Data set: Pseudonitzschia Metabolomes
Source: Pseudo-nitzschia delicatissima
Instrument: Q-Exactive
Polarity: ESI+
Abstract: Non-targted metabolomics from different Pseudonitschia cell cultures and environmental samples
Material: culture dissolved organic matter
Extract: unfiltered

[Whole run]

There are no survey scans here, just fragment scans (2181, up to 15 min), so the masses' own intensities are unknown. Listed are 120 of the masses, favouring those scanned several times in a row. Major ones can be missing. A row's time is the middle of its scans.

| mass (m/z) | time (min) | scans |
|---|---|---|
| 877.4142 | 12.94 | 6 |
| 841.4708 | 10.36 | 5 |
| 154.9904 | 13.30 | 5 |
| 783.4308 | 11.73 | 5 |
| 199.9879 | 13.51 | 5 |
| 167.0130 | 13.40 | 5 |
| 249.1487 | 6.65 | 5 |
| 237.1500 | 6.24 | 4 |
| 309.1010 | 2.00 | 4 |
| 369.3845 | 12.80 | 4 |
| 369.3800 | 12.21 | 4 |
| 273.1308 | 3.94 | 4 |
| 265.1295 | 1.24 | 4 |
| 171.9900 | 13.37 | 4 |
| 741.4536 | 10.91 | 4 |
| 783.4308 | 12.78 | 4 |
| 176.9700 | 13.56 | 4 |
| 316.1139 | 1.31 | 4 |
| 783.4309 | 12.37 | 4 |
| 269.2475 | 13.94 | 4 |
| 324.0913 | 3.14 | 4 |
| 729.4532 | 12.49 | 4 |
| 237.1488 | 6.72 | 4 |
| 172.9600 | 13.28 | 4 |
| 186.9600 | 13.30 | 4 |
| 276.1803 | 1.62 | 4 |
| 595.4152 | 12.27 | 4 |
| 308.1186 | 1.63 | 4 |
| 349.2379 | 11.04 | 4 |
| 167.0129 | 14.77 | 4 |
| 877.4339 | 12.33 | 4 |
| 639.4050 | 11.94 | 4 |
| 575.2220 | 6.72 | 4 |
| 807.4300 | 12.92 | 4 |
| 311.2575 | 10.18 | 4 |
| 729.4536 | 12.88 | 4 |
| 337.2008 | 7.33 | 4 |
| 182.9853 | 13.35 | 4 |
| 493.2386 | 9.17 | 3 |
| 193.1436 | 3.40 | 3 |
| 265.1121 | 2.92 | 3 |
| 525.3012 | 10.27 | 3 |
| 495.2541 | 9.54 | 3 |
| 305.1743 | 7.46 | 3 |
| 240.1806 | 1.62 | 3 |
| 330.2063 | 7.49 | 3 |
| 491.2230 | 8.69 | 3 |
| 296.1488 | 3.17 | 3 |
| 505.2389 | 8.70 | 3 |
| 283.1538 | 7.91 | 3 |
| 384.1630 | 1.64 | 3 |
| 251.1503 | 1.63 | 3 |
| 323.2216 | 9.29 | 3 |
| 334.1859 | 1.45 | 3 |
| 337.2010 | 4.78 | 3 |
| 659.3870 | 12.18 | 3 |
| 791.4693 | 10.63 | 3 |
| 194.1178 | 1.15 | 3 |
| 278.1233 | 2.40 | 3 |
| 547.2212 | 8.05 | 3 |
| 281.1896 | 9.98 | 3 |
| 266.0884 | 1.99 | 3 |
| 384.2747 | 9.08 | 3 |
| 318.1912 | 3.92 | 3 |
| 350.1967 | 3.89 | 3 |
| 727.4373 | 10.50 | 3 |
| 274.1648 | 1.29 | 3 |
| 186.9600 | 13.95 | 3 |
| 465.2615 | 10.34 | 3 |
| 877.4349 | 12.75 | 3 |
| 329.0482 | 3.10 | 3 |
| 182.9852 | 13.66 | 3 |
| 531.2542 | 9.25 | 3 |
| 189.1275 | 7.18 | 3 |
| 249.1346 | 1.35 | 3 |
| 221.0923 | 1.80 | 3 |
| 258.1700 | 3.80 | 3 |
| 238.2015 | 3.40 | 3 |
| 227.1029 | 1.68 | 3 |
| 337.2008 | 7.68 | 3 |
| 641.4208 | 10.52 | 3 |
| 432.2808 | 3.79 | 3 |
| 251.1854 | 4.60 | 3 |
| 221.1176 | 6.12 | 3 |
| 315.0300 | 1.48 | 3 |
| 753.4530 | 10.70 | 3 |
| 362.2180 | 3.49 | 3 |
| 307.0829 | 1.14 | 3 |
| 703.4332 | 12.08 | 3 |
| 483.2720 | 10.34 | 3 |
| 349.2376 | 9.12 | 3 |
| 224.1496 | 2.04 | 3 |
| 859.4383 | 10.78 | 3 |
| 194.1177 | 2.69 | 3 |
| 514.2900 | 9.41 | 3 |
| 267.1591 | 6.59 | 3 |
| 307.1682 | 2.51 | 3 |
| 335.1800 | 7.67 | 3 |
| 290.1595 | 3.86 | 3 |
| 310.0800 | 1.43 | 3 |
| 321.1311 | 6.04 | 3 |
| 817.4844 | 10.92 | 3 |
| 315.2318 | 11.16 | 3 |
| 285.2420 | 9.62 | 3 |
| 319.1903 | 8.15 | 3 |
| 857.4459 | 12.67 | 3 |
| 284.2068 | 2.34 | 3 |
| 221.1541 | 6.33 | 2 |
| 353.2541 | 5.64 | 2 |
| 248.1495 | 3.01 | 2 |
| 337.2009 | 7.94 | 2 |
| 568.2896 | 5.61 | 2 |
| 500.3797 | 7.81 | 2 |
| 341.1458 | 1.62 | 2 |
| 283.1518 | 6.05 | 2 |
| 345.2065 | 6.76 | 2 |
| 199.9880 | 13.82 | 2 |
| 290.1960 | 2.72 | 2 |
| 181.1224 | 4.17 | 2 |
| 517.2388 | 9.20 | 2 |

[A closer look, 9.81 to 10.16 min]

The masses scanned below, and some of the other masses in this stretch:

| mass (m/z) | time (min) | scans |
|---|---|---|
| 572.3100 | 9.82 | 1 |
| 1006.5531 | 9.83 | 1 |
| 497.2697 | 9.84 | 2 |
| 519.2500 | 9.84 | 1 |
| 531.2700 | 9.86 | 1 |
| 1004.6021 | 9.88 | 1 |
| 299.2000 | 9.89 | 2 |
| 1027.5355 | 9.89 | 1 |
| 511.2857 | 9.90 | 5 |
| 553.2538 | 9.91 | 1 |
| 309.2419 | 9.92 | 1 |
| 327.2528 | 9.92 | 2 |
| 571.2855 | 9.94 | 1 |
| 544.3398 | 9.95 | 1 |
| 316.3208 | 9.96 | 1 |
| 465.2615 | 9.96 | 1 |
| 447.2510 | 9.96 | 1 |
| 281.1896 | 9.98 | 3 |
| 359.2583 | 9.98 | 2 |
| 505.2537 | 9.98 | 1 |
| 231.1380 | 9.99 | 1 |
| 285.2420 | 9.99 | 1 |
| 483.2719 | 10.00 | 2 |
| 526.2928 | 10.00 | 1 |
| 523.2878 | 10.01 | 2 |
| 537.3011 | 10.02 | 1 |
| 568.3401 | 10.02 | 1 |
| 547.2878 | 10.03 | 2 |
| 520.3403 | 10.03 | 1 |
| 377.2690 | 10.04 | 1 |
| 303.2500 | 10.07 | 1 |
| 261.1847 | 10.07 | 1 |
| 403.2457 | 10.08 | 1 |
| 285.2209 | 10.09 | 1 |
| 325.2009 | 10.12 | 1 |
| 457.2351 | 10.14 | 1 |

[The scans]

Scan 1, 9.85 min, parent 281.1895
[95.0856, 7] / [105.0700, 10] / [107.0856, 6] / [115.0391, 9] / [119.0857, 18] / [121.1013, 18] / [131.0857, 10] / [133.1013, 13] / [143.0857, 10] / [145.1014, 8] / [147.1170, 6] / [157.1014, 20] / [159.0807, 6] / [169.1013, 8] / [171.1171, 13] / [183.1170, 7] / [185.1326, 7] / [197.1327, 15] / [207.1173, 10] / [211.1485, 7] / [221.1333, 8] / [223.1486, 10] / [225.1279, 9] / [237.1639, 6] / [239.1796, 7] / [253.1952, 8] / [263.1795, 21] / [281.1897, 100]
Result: The ion is C20H25O+.
Peak assignments:
m/z 95.0856 C7H11+
m/z 105.0700 C8H9+
m/z 107.0856 C8H11+
m/z 119.0857 C9H11+
m/z 121.1013 C9H13+
m/z 131.0857 C10H11+
m/z 133.1013 C10H13+
m/z 143.0857 C11H11+
m/z 145.1014 C11H13+
m/z 147.1170 C11H15+
m/z 157.1014 C12H13+
m/z 159.0807 C11H11O+
m/z 169.1013 C13H13+
m/z 171.1171 C13H15+
m/z 183.1170 C14H15+
m/z 185.1326 C14H17+
m/z 197.1327 C15H17+
m/z 207.1173 C16H15+
m/z 211.1485 C16H19+
m/z 221.1333 C17H17+
m/z 223.1486 C17H19+
m/z 225.1279 C16H17O+
m/z 237.1639 C18H21+
m/z 239.1796 C18H23+
m/z 253.1952 C19H25+
m/z 263.1795 C20H23+
m/z 281.1897 C20H25O+ precursor

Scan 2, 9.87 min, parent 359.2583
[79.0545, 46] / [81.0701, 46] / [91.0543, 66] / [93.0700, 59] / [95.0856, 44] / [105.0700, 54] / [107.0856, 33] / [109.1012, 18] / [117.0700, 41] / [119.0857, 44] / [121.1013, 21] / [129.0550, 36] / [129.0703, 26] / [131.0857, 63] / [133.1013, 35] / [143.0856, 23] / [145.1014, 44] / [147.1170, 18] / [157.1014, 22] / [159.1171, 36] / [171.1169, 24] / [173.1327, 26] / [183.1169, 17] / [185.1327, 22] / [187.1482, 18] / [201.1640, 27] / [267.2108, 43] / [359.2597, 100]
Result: The ion is C23H35O3+.
Peak assignments:
m/z 79.0545 C6H7+
m/z 81.0701 C6H9+
m/z 91.0543 C7H7+
m/z 93.0700 C7H9+
m/z 95.0856 C7H11+
m/z 105.0700 C8H9+
m/z 107.0856 C8H11+
m/z 109.1012 C8H13+
m/z 117.0700 C9H9+
m/z 119.0857 C9H11+
m/z 121.1013 C9H13+
m/z 129.0550 C6H9O3+
m/z 129.0703 C10H9+
m/z 131.0857 C10H11+
m/z 133.1013 C10H13+
m/z 143.0856 C11H11+
m/z 145.1014 C11H13+
m/z 147.1170 C11H15+
m/z 157.1014 C12H13+
m/z 159.1171 C12H15+
m/z 171.1169 C13H15+
m/z 173.1327 C13H17+
m/z 183.1169 C14H15+
m/z 185.1327 C14H17+
m/z 187.1482 C14H19+
m/z 201.1640 C15H21+
m/z 267.2108 C20H27+
m/z 359.2597 C23H35O3+ precursor

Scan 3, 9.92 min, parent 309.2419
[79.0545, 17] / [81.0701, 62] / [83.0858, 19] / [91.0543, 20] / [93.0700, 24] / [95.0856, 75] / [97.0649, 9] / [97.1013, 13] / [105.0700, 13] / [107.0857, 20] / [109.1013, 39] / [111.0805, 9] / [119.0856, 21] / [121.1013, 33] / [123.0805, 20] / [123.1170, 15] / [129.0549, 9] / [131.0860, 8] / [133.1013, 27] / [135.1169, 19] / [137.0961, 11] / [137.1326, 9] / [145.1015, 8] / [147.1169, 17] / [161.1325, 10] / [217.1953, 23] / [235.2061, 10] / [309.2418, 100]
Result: The ion is C19H33O3+.
Peak assignments:
m/z 79.0545 C6H7+
m/z 81.0701 C6H9+
m/z 83.0858 C6H11+
m/z 91.0543 C7H7+
m/z 93.0700 C7H9+
m/z 95.0856 C7H11+
m/z 97.0649 C6H9O+
m/z 97.1013 C7H13+
m/z 105.0700 C8H9+
m/z 107.0857 C8H11+
m/z 109.1013 C8H13+
m/z 111.0805 C7H11O+
m/z 119.0856 C9H11+
m/z 121.1013 C9H13+
m/z 123.0805 C8H11O+
m/z 123.1170 C9H15+
m/z 129.0549 C6H9O3+
m/z 131.0860 C10H11+
m/z 133.1013 C10H13+
m/z 135.1169 C10H15+
m/z 137.0961 C9H13O+
m/z 137.1326 C10H17+
m/z 145.1015 C11H13+
m/z 147.1169 C11H15+
m/z 161.1325 C12H17+
m/z 217.1953 C16H25+
m/z 235.2061 C16H27O+
m/z 309.2418 C19H33O3+ precursor

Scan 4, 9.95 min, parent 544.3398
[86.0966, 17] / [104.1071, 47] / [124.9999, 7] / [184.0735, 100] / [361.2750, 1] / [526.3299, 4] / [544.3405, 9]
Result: Fragments are those of a lysophosphatidylcholine. Mass fits LPC 20:4, C28H50NO7P, as [M+H]+.
Peak assignments:
m/z 86.0966 C5H12N+
m/z 104.1071 C5H14NO+
m/z 124.9999 C2H6O4P+
m/z 184.0735 C5H15NO4P+
m/z 526.3299 C28H49NO6P+
m/z 544.3405 C28H51NO7P+ precursor

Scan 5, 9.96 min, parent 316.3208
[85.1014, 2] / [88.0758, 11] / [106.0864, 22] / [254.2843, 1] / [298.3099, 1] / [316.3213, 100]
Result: The ion is C19H42NO2+.
Peak assignments:
m/z 85.1014 C6H13+
m/z 298.3099 C19H40NO+
m/z 316.3213 C19H42NO2+ precursor

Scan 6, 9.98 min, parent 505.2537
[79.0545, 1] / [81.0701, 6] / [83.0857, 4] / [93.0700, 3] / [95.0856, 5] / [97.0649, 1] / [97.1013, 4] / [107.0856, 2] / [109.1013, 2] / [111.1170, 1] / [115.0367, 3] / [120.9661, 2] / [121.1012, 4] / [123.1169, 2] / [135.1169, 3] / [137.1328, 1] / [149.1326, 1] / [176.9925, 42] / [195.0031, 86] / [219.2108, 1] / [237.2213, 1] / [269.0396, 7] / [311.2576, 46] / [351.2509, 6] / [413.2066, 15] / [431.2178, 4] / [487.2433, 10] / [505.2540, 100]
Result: [M+Na]+ of LPG 16:1, C22H43O9P.
Peak assignments:
m/z 81.0701 C6H9+
m/z 83.0857 C6H11+
m/z 95.0856 C7H11+
m/z 97.1013 C7H13+
m/z 121.1012 C9H13+
m/z 176.9925 C3H7NaO5P+
m/z 195.0031 C3H9NaO6P+
m/z 311.2576 C19H35O3+
m/z 351.2509 C19H36NaO4+
m/z 413.2066 C19H35NaO6P+
m/z 431.2178 C19H37NaO7P+
m/z 487.2433 C22H41NaO8P+
m/z 505.2540 C22H43NaO9P+ precursor

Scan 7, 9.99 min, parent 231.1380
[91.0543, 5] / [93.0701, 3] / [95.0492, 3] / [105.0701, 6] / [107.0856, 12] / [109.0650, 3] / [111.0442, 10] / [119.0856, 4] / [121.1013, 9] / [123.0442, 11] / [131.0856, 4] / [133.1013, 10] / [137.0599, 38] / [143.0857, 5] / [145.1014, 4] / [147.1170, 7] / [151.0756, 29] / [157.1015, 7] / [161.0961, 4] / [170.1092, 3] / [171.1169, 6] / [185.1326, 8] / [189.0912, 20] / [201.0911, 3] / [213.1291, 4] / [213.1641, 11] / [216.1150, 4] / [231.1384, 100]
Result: The ion is C15H19O2+.
Peak assignments:
m/z 91.0543 C7H7+
m/z 93.0701 C7H9+
m/z 95.0492 C6H7O+
m/z 105.0701 C8H9+
m/z 107.0856 C8H11+
m/z 109.0650 C7H9O+
m/z 111.0442 C6H7O2+
m/z 119.0856 C9H11+
m/z 121.1013 C9H13+
m/z 123.0442 C7H7O2+
m/z 131.0856 C10H11+
m/z 133.1013 C10H13+
m/z 137.0599 C8H9O2+
m/z 143.0857 C11H11+
m/z 145.1014 C11H13+
m/z 147.1170 C11H15+
m/z 151.0756 C9H11O2+
m/z 157.1015 C12H13+
m/z 161.0961 C11H13O+
m/z 171.1169 C13H15+
m/z 185.1326 C14H17+
m/z 189.0912 C12H13O2+
m/z 201.0911 C13H13O2+
m/z 216.1150 C14H16O2+•
m/z 231.1384 C15H19O2+ precursor

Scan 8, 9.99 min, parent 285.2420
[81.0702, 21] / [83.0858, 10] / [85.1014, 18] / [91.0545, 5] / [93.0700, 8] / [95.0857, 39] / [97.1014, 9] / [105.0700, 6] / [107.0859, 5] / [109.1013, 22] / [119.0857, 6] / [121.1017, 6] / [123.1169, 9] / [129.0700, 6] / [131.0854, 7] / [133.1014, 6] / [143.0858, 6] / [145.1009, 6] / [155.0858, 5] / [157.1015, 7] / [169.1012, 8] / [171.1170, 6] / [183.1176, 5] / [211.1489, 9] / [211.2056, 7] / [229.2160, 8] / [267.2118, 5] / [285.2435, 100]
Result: The ion is C17H33O3+.
Peak assignments:
m/z 81.0702 C6H9+
m/z 83.0858 C6H11+
m/z 85.1014 C6H13+
m/z 91.0545 C7H7+
m/z 93.0700 C7H9+
m/z 95.0857 C7H11+
m/z 97.1014 C7H13+
m/z 105.0700 C8H9+
m/z 107.0859 C8H11+
m/z 109.1013 C8H13+
m/z 119.0857 C9H11+
m/z 121.1017 C9H13+
m/z 123.1169 C9H15+
m/z 131.0854 C10H11+
m/z 133.1014 C10H13+
m/z 145.1009 C11H13+
m/z 211.2056 C14H27O+
m/z 229.2160 C14H29O2+
m/z 285.2435 C17H33O3+ precursor

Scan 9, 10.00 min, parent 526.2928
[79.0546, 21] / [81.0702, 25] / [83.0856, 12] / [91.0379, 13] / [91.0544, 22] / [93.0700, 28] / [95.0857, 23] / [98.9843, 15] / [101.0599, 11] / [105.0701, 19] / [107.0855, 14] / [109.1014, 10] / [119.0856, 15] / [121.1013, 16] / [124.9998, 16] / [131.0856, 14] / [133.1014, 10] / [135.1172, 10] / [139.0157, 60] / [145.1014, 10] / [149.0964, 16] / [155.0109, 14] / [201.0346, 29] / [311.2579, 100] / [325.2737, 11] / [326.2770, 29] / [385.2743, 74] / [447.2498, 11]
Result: Level 3: LPE 22:6 | C27H44NO7P | [M+H]+. The chain is known only by its carbons and double bonds.
Peak assignments:
m/z 79.0546 C6H7+
m/z 81.0702 C6H9+
m/z 83.0856 C6H11+
m/z 91.0544 C7H7+
m/z 93.0700 C7H9+
m/z 95.0857 C7H11+
m/z 98.9843 H4O4P+
m/z 101.0599 C5H9O2+
m/z 105.0701 C8H9+
m/z 107.0855 C8H11+
m/z 109.1014 C8H13+
m/z 119.0856 C9H11+
m/z 121.1013 C9H13+
m/z 131.0856 C10H11+
m/z 133.1014 C10H13+
m/z 135.1172 C10H15+
m/z 139.0157 C3H8O4P+
m/z 145.1014 C11H13+
m/z 149.0964 C10H13O+
m/z 155.0109 C3H8O5P+
m/z 311.2579 C19H35O3+
m/z 325.2737 C20H37O3+
m/z 385.2743 C25H37O3+
m/z 447.2498 C22H40O7P+

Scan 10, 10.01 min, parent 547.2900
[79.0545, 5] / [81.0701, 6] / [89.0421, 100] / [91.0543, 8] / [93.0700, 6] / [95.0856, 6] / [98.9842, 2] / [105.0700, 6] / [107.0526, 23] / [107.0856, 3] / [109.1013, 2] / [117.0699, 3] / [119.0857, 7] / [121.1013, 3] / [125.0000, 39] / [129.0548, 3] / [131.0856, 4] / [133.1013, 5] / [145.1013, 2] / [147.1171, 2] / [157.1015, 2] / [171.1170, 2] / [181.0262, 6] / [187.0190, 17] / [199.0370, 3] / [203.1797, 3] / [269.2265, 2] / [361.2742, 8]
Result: Low-mass fragments fit 119.0857 C9H11+, 105.0700 C8H9+, 95.0856 C7H11+, 93.0700 C7H9+, 91.0543 C7H7+, 81.0701 C6H9+.

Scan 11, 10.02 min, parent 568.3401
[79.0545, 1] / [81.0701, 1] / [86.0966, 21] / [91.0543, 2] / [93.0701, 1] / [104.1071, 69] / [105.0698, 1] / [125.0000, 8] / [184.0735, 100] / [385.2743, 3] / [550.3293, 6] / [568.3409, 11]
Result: lysophosphatidylcholine; LPC 22:6; C30H50NO7P; [M+H]+.
Peak assignments:
m/z 86.0966 C5H12N+
m/z 104.1071 C5H14NO+
m/z 125.0000 C2H6O4P+
m/z 184.0735 C5H15NO4P+
m/z 550.3293 C30H49NO6P+
m/z 568.3409 C30H51NO7P+ precursor

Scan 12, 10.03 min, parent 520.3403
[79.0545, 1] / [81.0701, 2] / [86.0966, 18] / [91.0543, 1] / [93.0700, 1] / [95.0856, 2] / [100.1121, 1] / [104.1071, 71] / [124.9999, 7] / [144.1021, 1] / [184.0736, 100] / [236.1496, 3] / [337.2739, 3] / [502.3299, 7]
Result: Lipid: LPC 18:2 (C26H50NO7P, [M+H]+).
Peak assignments:
m/z 86.0966 C5H12N+
m/z 104.1071 C5H14NO+
m/z 124.9999 C2H6O4P+
m/z 184.0736 C5H15NO4P+
m/z 502.3299 C26H49NO6P+

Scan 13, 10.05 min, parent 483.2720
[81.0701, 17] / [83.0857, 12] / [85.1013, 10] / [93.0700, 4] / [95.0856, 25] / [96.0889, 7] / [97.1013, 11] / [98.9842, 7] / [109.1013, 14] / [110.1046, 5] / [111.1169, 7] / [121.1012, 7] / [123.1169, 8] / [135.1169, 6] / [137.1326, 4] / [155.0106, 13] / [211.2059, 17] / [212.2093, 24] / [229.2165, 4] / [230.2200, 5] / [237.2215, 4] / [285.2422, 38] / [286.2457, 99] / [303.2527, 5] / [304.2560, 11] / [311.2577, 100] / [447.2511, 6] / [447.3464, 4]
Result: Appears at about the same time as scan 6, and together they fit one molecule, C22H43O9P, as [M+Na]+ there and [M+H]+ here. A weak lead: LPG 16:1, C22H43O9P, [M+H]+.
Peak assignments:
m/z 81.0701 C6H9+
m/z 83.0857 C6H11+
m/z 85.1013 C6H13+
m/z 95.0856 C7H11+
m/z 97.1013 C7H13+
m/z 98.9842 H4O4P+
m/z 109.1013 C8H13+
m/z 111.1169 C8H15+
m/z 121.1012 C9H13+
m/z 123.1169 C9H15+
m/z 135.1169 C10H15+
m/z 137.1326 C10H17+
m/z 155.0106 C3H8O5P+
m/z 211.2059 C14H27O+
m/z 285.2422 C17H33O3+
m/z 303.2527 C17H35O4+
m/z 311.2577 C19H35O3+
m/z 447.2511 C22H40O7P+

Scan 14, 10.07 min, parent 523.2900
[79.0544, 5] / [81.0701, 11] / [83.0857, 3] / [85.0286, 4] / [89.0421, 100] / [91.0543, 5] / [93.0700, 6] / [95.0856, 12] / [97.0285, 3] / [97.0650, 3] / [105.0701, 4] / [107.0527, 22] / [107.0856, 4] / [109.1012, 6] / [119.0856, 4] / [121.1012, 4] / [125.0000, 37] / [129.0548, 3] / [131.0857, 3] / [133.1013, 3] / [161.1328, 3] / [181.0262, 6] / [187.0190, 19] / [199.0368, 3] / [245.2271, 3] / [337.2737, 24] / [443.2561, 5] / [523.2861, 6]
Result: Low-mass fragments fit 109.1012 C8H13+, 95.0856 C7H11+, 93.0700 C7H9+, 81.0701 C6H9+.

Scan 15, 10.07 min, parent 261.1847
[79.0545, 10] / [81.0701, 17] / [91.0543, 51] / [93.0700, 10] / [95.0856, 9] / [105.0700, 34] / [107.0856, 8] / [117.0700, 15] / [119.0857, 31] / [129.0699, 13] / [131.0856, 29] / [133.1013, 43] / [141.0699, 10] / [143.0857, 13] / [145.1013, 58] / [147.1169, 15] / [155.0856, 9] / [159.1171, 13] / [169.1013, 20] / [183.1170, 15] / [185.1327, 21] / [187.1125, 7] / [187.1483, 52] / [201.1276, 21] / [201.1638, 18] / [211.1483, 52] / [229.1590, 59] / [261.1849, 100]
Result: The ion is C17H25O2+.
Peak assignments:
m/z 79.0545 C6H7+
m/z 81.0701 C6H9+
m/z 91.0543 C7H7+
m/z 93.0700 C7H9+
m/z 95.0856 C7H11+
m/z 105.0700 C8H9+
m/z 107.0856 C8H11+
m/z 117.0700 C9H9+
m/z 119.0857 C9H11+
m/z 129.0699 C10H9+
m/z 131.0856 C10H11+
m/z 133.1013 C10H13+
m/z 141.0699 C11H9+
m/z 143.0857 C11H11+
m/z 145.1013 C11H13+
m/z 147.1169 C11H15+
m/z 159.1171 C12H15+
m/z 183.1170 C14H15+
m/z 185.1327 C14H17+
m/z 187.1125 C13H15O+
m/z 187.1483 C14H19+
m/z 201.1276 C14H17O+
m/z 201.1638 C15H21+
m/z 211.1483 C16H19+
m/z 229.1590 C16H21O+
m/z 261.1849 C17H25O2+ precursor

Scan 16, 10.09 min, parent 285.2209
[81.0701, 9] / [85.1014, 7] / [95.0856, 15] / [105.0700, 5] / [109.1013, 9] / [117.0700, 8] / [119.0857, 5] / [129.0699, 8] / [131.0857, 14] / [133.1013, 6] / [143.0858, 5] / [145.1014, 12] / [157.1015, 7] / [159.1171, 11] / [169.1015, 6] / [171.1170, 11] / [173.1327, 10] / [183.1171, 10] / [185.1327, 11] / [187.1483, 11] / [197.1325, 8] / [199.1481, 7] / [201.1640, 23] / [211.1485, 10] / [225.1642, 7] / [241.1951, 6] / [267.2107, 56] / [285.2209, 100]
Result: The ion is C20H29O+. Likely class: Fatty Acyls.
Peak assignments:
m/z 81.0701 C6H9+
m/z 85.1014 C6H13+
m/z 95.0856 C7H11+
m/z 105.0700 C8H9+
m/z 109.1013 C8H13+
m/z 117.0700 C9H9+
m/z 119.0857 C9H11+
m/z 129.0699 C10H9+
m/z 131.0857 C10H11+
m/z 133.1013 C10H13+
m/z 143.0858 C11H11+
m/z 145.1014 C11H13+
m/z 157.1015 C12H13+
m/z 159.1171 C12H15+
m/z 169.1015 C13H13+
m/z 171.1170 C13H15+
m/z 173.1327 C13H17+
m/z 183.1171 C14H15+
m/z 185.1327 C14H17+
m/z 187.1483 C14H19+
m/z 197.1325 C15H17+
m/z 199.1481 C15H19+
m/z 201.1640 C15H21+
m/z 211.1485 C16H19+
m/z 225.1642 C17H21+
m/z 241.1951 C18H25+
m/z 267.2107 C20H27+
m/z 285.2209 C20H29O+ precursor

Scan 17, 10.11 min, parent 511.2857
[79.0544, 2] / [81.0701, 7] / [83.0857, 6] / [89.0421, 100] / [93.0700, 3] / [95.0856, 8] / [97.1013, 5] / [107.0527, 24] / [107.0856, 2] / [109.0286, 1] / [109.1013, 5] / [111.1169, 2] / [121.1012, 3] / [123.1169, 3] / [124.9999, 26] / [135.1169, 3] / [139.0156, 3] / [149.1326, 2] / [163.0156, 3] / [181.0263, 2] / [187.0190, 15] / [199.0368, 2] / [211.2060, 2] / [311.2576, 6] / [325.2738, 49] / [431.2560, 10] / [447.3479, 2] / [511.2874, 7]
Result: Low-mass fragments fit 97.1013 C7H13+, 95.0856 C7H11+, 83.0857 C6H11+, 81.0701 C6H9+. Tentative formulas, best first: C24H48O7PS+, score 0.09.

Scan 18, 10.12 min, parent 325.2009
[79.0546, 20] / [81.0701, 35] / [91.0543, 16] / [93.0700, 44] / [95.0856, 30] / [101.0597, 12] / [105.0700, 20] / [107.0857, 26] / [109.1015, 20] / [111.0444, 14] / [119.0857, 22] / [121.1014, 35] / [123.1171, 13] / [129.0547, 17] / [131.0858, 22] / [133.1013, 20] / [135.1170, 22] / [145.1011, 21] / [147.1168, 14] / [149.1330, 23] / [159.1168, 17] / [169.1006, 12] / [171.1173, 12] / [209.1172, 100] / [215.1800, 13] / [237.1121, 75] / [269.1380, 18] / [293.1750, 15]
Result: The ion is C18H29O5+. This ion alone may not settle the call.
Peak assignments:
m/z 79.0546 C6H7+
m/z 81.0701 C6H9+
m/z 91.0543 C7H7+
m/z 93.0700 C7H9+
m/z 95.0856 C7H11+
m/z 101.0597 C5H9O2+
m/z 105.0700 C8H9+
m/z 107.0857 C8H11+
m/z 109.1015 C8H13+
m/z 111.0444 C6H7O2+
m/z 119.0857 C9H11+
m/z 121.1014 C9H13+
m/z 123.1171 C9H15+
m/z 129.0547 C6H9O3+
m/z 131.0858 C10H11+
m/z 133.1013 C10H13+
m/z 135.1170 C10H15+
m/z 145.1011 C11H13+
m/z 147.1168 C11H15+
m/z 149.1330 C11H17+
m/z 159.1168 C12H15+
m/z 169.1006 C13H13+
m/z 171.1173 C13H15+
m/z 209.1172 C12H17O3+
m/z 215.1800 C16H23+
m/z 237.1121 C13H17O4+
m/z 269.1380 C14H21O5+
m/z 293.1750 C17H25O4+

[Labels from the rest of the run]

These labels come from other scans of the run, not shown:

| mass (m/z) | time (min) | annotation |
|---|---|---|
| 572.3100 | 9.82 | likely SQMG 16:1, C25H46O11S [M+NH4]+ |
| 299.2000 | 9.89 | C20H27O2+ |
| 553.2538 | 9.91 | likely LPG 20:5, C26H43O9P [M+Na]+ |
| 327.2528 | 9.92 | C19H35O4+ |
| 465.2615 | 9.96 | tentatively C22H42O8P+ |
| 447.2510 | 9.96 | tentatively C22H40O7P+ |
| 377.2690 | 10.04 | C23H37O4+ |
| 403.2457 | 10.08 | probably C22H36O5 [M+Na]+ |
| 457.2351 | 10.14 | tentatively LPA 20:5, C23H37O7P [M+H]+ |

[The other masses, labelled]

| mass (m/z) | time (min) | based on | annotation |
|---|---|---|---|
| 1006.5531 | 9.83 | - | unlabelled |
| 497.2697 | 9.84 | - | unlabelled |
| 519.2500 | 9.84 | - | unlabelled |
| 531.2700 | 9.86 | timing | probably [M+H]+ of the molecule that gives 553.2538 (likely LPG 20:5) |
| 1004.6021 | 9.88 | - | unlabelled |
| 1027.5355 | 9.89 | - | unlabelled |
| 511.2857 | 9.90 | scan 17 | unlabelled |
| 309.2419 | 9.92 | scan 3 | C19H33O3+ |
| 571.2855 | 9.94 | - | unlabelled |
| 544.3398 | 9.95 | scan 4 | LPC 20:4, C28H50NO7P [M+H]+ |
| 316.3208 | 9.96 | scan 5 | C19H42NO2+ |
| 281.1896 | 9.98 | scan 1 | C20H25O+ |
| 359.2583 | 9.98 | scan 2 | C23H35O3+ |
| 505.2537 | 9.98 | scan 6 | LPG 16:1, C22H43O9P [M+Na]+ |
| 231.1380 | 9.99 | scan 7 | C15H19O2+ |
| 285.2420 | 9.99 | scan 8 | C17H33O3+ |
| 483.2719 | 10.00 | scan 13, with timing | probably [M+H]+ of the molecule that gives 505.2537 (LPG 16:1) |
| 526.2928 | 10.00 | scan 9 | LPE 22:6, C27H44NO7P [M+H]+ |
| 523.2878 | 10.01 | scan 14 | unlabelled |
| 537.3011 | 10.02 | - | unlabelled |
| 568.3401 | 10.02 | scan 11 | LPC 22:6, C30H50NO7P [M+H]+ |
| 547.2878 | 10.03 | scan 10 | unlabelled |
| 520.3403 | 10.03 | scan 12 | LPC 18:2, C26H50NO7P [M+H]+ |
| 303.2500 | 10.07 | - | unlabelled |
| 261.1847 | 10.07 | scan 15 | C17H25O2+ |
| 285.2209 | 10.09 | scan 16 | C20H29O+ |
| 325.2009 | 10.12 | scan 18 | probably C18H29O5+ |

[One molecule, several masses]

- At 9.91 min, 2 masses probably come from one molecule, likely LPG 20:5 (C26H43O9P): 553.2538 [M+Na]+ and 531.2700 [M+H]+.
- At 9.98 min, 2 masses probably come from one molecule, LPG 16:1 (C22H43O9P): 505.2537 [M+Na]+ and 483.2719 [M+H]+.